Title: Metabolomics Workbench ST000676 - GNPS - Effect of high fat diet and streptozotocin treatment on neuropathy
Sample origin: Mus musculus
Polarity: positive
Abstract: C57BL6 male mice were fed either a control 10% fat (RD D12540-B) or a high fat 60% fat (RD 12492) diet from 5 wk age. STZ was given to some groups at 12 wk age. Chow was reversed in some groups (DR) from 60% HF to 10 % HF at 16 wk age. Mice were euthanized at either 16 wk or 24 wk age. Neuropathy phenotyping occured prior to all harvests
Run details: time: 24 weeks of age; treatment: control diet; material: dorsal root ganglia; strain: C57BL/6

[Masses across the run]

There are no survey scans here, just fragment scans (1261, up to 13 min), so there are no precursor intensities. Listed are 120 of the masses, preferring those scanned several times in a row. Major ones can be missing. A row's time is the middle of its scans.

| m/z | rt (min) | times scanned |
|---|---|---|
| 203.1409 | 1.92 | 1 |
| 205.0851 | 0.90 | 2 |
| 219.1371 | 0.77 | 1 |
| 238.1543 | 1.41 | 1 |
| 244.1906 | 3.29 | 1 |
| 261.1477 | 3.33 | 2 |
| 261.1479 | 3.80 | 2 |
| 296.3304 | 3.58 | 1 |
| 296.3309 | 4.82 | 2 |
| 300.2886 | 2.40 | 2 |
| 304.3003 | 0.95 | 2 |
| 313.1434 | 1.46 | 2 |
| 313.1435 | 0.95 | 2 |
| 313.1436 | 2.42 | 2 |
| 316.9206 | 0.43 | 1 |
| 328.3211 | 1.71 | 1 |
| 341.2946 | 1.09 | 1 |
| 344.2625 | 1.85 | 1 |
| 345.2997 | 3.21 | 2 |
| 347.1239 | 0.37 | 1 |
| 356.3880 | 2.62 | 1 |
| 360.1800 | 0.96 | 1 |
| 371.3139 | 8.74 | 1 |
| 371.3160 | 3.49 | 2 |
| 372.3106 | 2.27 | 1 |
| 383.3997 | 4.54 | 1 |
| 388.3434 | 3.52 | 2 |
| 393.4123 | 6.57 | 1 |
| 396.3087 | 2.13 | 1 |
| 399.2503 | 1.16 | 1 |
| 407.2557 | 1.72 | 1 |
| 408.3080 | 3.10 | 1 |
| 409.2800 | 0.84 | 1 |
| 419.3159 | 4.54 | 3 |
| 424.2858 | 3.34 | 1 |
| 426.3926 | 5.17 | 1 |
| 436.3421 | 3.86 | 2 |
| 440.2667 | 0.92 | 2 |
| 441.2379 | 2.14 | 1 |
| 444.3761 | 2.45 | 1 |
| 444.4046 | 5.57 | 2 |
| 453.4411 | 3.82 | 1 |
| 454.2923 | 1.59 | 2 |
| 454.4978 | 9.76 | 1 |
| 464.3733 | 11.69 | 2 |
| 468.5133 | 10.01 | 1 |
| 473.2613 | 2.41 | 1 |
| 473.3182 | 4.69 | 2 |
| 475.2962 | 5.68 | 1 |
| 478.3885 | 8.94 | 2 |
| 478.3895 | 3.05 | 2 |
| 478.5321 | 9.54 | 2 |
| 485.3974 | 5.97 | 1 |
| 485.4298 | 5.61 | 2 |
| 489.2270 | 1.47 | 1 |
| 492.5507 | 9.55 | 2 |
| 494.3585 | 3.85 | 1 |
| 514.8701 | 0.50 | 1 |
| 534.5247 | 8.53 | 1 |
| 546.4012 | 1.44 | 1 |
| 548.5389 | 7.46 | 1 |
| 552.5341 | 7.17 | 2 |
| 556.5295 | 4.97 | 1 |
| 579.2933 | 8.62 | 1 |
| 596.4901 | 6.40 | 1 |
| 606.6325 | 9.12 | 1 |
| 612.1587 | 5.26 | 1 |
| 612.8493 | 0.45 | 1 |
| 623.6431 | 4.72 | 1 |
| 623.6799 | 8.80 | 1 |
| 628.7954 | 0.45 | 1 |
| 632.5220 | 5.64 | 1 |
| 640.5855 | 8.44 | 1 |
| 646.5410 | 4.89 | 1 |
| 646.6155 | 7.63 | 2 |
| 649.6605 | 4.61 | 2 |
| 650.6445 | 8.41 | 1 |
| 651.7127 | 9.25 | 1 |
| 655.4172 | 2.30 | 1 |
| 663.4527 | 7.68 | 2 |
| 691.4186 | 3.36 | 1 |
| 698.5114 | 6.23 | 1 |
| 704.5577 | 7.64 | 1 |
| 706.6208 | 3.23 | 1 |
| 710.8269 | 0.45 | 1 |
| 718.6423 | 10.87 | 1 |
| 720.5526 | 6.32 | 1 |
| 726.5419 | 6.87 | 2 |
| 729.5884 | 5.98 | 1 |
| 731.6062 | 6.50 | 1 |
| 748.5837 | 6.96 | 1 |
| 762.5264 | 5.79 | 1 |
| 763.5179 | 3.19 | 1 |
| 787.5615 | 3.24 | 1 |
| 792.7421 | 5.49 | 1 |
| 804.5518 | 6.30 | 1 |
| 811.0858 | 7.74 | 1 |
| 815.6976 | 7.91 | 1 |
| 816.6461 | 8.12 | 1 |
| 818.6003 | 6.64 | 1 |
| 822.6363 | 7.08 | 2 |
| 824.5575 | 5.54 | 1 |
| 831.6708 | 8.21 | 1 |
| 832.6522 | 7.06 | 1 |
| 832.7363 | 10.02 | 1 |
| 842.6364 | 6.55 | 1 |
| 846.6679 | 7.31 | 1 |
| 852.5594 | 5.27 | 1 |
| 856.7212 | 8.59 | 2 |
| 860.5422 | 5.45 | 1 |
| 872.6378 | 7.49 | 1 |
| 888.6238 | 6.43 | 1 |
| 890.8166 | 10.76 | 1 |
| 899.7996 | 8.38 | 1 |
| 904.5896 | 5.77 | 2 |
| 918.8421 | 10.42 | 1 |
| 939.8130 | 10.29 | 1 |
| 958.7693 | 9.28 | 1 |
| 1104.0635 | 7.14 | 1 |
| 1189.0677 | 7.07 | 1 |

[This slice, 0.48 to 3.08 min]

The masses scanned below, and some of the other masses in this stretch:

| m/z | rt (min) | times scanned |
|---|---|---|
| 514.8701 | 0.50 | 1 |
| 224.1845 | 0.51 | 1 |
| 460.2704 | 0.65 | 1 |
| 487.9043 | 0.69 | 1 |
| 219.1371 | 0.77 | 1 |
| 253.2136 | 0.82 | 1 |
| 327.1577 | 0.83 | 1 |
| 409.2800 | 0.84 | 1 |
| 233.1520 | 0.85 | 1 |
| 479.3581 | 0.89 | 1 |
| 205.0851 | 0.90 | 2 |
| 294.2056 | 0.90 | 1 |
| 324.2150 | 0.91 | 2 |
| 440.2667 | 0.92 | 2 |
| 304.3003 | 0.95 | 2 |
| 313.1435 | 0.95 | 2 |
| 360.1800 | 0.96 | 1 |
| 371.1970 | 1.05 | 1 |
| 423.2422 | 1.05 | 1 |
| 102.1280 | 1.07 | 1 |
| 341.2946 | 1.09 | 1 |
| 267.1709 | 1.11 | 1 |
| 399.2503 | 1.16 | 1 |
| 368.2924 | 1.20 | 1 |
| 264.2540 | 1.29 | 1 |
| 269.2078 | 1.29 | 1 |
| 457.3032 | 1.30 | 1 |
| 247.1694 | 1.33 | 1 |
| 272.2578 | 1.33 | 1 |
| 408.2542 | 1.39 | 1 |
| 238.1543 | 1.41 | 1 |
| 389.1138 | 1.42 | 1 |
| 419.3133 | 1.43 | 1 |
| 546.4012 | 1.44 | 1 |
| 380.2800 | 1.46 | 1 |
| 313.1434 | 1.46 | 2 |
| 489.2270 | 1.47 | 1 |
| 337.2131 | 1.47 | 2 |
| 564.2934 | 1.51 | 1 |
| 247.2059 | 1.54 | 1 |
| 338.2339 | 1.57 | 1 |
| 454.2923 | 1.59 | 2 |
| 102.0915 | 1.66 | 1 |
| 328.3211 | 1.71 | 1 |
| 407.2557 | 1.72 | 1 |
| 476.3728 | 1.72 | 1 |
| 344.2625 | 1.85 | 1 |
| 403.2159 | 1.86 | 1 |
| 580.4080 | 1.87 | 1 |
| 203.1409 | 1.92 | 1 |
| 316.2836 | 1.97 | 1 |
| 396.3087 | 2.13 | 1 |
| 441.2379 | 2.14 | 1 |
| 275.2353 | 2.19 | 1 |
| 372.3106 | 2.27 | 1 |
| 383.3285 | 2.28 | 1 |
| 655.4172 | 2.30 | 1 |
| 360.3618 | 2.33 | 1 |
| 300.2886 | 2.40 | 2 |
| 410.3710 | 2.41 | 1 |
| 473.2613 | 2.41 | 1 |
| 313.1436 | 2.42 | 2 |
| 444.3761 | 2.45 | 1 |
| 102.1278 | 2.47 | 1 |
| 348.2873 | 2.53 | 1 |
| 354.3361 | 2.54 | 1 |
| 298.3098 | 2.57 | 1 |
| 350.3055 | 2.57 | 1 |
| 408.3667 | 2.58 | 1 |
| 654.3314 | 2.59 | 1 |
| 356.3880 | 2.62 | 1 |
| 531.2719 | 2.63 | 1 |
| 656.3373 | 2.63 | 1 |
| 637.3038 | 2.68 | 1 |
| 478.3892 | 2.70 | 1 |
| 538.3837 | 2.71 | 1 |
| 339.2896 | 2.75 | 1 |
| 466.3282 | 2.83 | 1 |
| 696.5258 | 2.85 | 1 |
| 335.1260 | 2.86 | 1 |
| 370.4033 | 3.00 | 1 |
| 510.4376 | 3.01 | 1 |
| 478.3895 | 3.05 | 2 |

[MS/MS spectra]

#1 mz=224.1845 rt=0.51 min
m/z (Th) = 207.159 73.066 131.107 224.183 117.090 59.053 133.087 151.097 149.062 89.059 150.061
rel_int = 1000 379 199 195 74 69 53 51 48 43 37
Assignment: C10H26NO4+; most likely C10H22O4 as [M+NH4]+. No structure assigned. Class: Organooxygen compounds.
Fragment ions:
  224.183 C10H26NO4+ (precursor)
  207.159 C10H23O4+ (loss of NH3)
  151.097 C6H15O4+ (loss of C4H11N)
  131.107 C7H15O2+
  117.090 C6H13O2+
  89.059 C4H9O2+
Possible structures for C10H22O4 [M+NH4]+ (probability):
  0.14 3-[3-(3-methoxypropoxy)propoxy]propan-1-ol, COCCCOCCCOCCCO
  0.10 COCC(C)OCC(C)OCC(C)O
  0.76 not listed

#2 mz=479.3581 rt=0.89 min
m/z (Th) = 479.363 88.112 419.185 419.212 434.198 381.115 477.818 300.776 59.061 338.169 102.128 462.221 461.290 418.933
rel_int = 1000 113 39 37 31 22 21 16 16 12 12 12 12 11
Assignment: Low-mass fragments fit 102.128 C6H16N+, 88.112 C5H14N+, 59.061 C2H7N2+. No confident formula. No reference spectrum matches.

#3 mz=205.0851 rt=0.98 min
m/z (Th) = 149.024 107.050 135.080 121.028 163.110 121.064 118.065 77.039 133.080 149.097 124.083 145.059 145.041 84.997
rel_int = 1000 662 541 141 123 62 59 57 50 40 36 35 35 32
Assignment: Composition C12H13O3+; not identified further. Class: Benzene and substituted derivatives. A better scan would help confirm this.
Fragment ions:
  149.024 C8H5O3+ (loss of C4H8)
  135.080 C9H11O+ (loss of C3H2O2)
  121.064 C8H9O+ (loss of C4H4O2)
  121.028 C7H5O2+ (loss of C5H8O)
  77.039 C6H5+

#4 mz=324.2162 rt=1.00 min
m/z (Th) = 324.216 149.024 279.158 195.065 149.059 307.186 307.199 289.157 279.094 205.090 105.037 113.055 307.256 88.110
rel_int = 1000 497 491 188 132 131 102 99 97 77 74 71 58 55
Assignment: Tentative composition C18H30NO4+. Class: Benzene and substituted derivatives.
Fragment ions:
  324.216 C18H30NO4+ (precursor)
  279.158 C16H23O4+ (loss of C2H7N)
  195.065 C10H11O4+
  149.059 C9H9O2+
  149.024 C8H5O3+

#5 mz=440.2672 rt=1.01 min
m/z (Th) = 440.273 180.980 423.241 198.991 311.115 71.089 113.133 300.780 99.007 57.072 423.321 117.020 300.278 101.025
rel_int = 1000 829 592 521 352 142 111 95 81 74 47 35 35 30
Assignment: Losses from the precursor: NH3 to 423.241. Low-mass fragments fit 113.133 C8H17+, 99.007 C4H3O3+. Ranked ion formulas (unconfirmed): C20H42NO7S+, score 0.47; C24H39KN3O2+, score 0.11; C23H39ClN3O3+, score 0.10. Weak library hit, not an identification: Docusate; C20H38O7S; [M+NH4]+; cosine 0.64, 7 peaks.

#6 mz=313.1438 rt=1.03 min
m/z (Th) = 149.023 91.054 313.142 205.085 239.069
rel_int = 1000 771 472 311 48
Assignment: Likely Benzyl butyl phthalate, CCCCOC(=O)c1ccccc1C(=O)OCc1ccccc1 or a close isomer (C19H20O4, [M+H]+). Class: Benzene and substituted derivatives.
Fragment ions:
  313.142 C19H21O4+ (precursor)
  239.069 C15H11O3+ (loss of C4H10O)
  205.085 C12H13O3+
  149.023 C8H5O3+
  91.054 C7H7+

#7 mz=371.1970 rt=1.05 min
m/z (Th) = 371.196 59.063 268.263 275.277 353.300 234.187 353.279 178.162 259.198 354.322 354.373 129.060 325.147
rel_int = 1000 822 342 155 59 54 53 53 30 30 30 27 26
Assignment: Composition C21H27N2O4+; not identified further. Another ion of the same compound would help confirm this.

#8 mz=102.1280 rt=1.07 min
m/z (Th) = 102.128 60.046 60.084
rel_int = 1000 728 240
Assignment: Tentative composition C6H16N+.

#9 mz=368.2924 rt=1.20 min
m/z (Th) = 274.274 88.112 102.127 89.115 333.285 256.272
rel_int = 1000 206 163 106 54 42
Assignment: Low-mass fragments fit 102.127 C6H16N+, 88.112 C5H14N+. No confident formula. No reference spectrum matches.

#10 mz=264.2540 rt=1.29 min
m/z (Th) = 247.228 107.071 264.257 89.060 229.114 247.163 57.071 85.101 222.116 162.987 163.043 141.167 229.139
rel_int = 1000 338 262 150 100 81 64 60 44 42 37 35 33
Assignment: Losses from the precursor: NH3 to 247.228. Low-mass fragments fit 107.071 C4H11O3+. No confident formula. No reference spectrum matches.

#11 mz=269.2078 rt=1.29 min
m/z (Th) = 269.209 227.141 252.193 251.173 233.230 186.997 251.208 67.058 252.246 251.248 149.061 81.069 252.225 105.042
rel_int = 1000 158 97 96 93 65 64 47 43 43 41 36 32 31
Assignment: Tentative composition C14H30NaO3+. Another ion of the same compound would help confirm this.

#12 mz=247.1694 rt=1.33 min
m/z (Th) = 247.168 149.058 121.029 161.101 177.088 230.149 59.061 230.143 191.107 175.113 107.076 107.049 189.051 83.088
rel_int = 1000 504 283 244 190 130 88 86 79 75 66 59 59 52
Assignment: Tentative composition C16H23O2+.

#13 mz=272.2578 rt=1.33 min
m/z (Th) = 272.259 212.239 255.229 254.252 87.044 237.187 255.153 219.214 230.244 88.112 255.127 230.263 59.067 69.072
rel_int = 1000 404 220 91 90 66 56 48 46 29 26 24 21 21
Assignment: Composition C16H34NO2+; not identified further. A better scan would help confirm this.

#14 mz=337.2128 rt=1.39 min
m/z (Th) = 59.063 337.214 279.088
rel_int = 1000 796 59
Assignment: Tentative composition C18H34KO3+. Another ion of the same compound would help confirm this. Much of the strong signal is not assigned to this ion.

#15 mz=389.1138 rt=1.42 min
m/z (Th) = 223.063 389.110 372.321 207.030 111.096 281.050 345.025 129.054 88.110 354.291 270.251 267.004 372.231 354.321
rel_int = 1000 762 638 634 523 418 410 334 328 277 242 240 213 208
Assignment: Reads as siloxane background ion. A better scan would help confirm this.

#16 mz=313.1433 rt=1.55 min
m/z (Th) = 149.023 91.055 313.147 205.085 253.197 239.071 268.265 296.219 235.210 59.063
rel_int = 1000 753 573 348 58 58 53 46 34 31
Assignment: Ranked ion formulas (unconfirmed): C19H21O4+, score 0.88. If right, neutral C19H20O4, [M+H]+. Under C19H21O4+: assigned product ions: 239.071 C15H11O3+, 205.085 C12H13O3+, 149.023 C8H5O3+, 91.055 C7H7+. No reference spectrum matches.

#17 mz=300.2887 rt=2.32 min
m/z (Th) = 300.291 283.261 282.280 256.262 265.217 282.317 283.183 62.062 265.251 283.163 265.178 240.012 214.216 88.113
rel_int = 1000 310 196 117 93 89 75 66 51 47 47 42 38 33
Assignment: Composition C18H38NO2+; not identified further.

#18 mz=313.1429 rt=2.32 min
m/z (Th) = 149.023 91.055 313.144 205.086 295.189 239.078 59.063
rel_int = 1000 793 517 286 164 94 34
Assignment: Tentative composition C19H21O4+. Another ion of the same compound would help confirm this.
Fragment ions:
  313.144 C19H21O4+ (precursor)
  205.086 C12H13O3+
  149.023 C8H5O3+
  91.055 C7H7+

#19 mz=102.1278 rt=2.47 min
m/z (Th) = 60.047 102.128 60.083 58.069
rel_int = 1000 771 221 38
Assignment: Tentative composition C6H16N+.

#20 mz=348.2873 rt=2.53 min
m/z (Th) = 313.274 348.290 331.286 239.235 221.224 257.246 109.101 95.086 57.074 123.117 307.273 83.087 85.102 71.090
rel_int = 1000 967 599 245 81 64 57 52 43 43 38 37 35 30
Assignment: Low-mass fragments fit 109.101 C8H13+, 95.086 C7H11+. Ranked ion formulas (unconfirmed): C22H38NO2+, score 0.31. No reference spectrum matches.

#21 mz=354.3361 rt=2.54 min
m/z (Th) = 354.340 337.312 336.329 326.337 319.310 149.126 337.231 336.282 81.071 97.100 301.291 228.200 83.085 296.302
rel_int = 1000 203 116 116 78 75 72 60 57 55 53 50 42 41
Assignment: Low-mass fragments fit 83.085 C6H11+. No confident formula. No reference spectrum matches.

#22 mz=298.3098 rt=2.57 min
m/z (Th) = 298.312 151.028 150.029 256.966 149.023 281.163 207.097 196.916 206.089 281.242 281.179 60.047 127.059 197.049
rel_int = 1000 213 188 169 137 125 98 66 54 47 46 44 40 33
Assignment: Tentative composition C19H40NO+. A better scan would help confirm this.

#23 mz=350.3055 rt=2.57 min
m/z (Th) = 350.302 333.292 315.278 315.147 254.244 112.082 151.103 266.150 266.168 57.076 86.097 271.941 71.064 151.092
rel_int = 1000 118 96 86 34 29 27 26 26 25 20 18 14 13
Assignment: Low-mass fragments fit 86.097 C5H12N+. No confident formula. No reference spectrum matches.

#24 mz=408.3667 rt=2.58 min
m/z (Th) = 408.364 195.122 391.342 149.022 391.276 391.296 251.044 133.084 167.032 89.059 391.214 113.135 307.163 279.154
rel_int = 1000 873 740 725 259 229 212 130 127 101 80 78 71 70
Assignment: Losses from the precursor: NH3 to 391.342. Low-mass fragments fit 89.059 C4H9O2+. No confident formula. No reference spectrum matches.

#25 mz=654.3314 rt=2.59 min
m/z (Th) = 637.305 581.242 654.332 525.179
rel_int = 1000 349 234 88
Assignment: [M+NH4]+ of C33H50O8P2; best candidate, uncertain: CC(C)(C)c1ccc(OP2(=O)OCC3(CO2)COP(=O)(Oc2ccc(C(C)(C)C)cc2C(C)(C)C)OC3)c(C(C)(C)C)c1.
Fragment ions:
  654.332 C33H54NO8P2+ (precursor)
  637.305 C33H51O8P2+ (loss of NH3)
  581.242 C29H43O8P2+ (loss of C4H11N)
  525.179 C25H35O8P2+
Possible structures for C33H50O8P2 [M+NH4]+ (probability):
  0.63 CC(C)(C)c1ccc(OP2(=O)OCC3(CO2)COP(=O)(Oc2ccc(C(C)(C)C)cc2C(C)(C)C)OC3)c(C(C)(C)C)c1
  0.37 not listed

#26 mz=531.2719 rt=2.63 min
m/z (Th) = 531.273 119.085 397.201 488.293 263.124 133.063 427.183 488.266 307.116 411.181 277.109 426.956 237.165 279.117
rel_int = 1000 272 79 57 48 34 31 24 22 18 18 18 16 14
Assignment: Tentative composition C33H39O6+. Another ion of the same compound would help confirm this.
Fragment ions:
  531.273 C33H39O6+ (precursor)
  411.181 C24H27O6+
  397.201 C24H29O5+
  307.116 C16H19O6+
  279.117 C22H15+
  237.165 C18H21+
  119.085 C9H11+

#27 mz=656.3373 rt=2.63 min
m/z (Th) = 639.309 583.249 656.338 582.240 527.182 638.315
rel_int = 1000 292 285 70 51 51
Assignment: Tentative composition C33H54NO8P2+. The selected precursor is its M+2 isotope peak.

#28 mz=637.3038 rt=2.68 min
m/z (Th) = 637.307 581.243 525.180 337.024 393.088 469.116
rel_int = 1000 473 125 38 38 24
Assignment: Tentative composition C33H51O8P2+. Another ion of the same compound would help confirm this.
Fragment ions:
  637.307 C33H51O8P2+ (precursor)
  581.243 C29H43O8P2+ (loss of C4H8)
  525.180 C25H35O8P2+
  469.116 C21H27O8P2+
  393.088 C15H23O8P2+

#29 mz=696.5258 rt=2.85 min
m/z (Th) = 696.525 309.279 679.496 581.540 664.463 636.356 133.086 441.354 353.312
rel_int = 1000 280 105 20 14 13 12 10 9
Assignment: [M+NH4]+ of C36H70O11; a weak lead is CCCCCCCCC=CCCCCCCCC(=O)OCCOCCOCCOCCOCCOCCOCCOCCOCCO or something close to it. Class: Fatty Acyls.
Fragment ions:
  696.525 C36H74NO11+ (precursor)
  679.496 C36H71O11+ (loss of NH3)
  309.279 C20H37O2+
  133.086 C6H13O3+

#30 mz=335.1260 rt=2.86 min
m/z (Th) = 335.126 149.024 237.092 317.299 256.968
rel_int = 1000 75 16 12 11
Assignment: Tentative composition C21H19O4+.
Fragment ions:
  335.126 C21H19O4+ (precursor)
  237.092 C16H13O2+ (loss of C5H6O2)
  149.024 C8H5O3+

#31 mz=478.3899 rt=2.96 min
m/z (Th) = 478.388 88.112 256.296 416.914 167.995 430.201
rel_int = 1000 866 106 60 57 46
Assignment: Composition C29H52NO4+; not identified further. A better scan would help confirm this.
Fragment ions:
  478.388 C29H52NO4+ (precursor)
  88.112 C5H14N+

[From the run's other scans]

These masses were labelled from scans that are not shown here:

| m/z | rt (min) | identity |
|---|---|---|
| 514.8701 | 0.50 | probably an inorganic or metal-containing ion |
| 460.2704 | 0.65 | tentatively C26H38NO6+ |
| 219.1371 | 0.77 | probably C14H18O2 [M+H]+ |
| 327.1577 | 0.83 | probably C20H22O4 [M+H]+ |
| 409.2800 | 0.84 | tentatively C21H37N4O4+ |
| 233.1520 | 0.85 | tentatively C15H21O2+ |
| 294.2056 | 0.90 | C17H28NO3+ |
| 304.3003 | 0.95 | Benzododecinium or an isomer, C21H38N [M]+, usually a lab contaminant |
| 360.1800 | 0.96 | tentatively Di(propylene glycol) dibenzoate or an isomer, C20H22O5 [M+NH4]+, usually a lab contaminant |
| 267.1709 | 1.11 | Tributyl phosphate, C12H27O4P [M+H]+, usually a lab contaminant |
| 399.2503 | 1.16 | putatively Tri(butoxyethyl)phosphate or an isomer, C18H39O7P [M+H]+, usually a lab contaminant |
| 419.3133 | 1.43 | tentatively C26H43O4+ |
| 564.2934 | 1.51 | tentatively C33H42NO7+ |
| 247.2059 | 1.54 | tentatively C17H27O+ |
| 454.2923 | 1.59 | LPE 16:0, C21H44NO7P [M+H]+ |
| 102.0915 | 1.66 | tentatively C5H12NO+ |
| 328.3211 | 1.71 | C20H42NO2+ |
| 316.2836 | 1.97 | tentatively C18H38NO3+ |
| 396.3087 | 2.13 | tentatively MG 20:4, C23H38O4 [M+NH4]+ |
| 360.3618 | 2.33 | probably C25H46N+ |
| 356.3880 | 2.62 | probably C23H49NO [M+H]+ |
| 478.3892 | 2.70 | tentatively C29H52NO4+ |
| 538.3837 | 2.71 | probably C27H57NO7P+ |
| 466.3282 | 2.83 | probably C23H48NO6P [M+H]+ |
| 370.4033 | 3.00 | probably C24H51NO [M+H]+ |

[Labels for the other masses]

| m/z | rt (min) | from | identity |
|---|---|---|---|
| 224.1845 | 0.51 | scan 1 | probably C10H22O4 [M+NH4]+ |
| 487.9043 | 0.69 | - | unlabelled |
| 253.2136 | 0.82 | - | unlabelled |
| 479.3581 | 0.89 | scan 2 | unlabelled |
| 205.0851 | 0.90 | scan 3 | probably C12H13O3+ |
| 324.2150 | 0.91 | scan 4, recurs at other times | tentatively C18H30NO4+ (perhaps background, or a peak's tail) |
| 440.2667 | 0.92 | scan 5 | unlabelled |
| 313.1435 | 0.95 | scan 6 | likely Benzyl butyl phthalate or an isomer, C19H20O4 [M+H]+, usually a lab contaminant |
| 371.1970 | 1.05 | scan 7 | probably C21H27N2O4+ |
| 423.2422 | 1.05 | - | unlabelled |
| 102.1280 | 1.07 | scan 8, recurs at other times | tentatively C6H16N+ (perhaps background, or a peak's tail) |
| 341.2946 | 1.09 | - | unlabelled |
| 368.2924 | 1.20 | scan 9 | unlabelled |
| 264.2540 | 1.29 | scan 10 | unlabelled |
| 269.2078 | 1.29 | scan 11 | tentatively C14H30NaO3+ |
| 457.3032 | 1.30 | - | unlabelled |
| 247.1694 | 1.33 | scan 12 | tentatively C16H23O2+ |
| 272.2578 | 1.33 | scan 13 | probably C16H34NO2+ |
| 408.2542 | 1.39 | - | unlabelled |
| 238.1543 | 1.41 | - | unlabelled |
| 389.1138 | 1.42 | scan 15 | probably a siloxane background ion |
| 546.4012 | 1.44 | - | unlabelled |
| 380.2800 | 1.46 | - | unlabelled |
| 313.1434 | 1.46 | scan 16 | unlabelled |
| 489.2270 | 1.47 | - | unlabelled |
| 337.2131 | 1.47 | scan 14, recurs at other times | tentatively C18H34KO3+ (the spectrum may be mixed) (perhaps background, or a peak's tail) |
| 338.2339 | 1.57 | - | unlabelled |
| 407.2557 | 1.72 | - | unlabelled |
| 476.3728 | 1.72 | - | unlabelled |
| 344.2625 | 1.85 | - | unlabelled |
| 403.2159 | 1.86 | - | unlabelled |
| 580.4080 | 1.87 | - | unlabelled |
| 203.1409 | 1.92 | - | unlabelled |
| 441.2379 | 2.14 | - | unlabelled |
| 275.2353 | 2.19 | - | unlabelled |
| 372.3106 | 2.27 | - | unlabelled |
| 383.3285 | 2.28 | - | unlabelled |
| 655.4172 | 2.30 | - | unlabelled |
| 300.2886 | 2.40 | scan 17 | probably C18H38NO2+ |
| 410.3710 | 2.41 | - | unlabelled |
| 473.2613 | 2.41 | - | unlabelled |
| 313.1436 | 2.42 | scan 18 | tentatively C19H21O4+ |
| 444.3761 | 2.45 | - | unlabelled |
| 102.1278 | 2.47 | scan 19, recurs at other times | tentatively C6H16N+ (perhaps background, or a peak's tail) |
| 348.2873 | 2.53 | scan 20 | unlabelled |
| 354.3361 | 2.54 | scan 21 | unlabelled |
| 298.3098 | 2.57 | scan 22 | tentatively C19H40NO+ |
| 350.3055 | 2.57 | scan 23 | unlabelled |
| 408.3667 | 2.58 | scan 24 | unlabelled |
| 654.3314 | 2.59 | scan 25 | tentatively CC(C)(C)c1ccc(OP2(=O)OCC3(CO2)COP(=O)(Oc2ccc(C(C)(C)C)cc2C(C)(C)C)OC3)c(C(C)(C)C)c1, C33H50O8P2 [M+NH4]+, usually a lab contaminant |
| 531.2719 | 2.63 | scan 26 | tentatively C33H39O6+ |
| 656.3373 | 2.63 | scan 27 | perhaps an isotope peak of C33H54NO8P2+ |
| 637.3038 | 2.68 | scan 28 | tentatively C33H51O8P2+ |
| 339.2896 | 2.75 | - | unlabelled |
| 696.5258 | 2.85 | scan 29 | tentatively CCCCCCCCC=CCCCCCCCC(=O)OCCOCCOCCOCCOCCOCCOCCOCCOCCO or an isomer, C36H70O11 [M+NH4]+, usually a lab contaminant |
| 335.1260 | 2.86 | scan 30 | tentatively C21H19O4+ |
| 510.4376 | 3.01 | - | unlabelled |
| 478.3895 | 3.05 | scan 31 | probably C29H52NO4+ |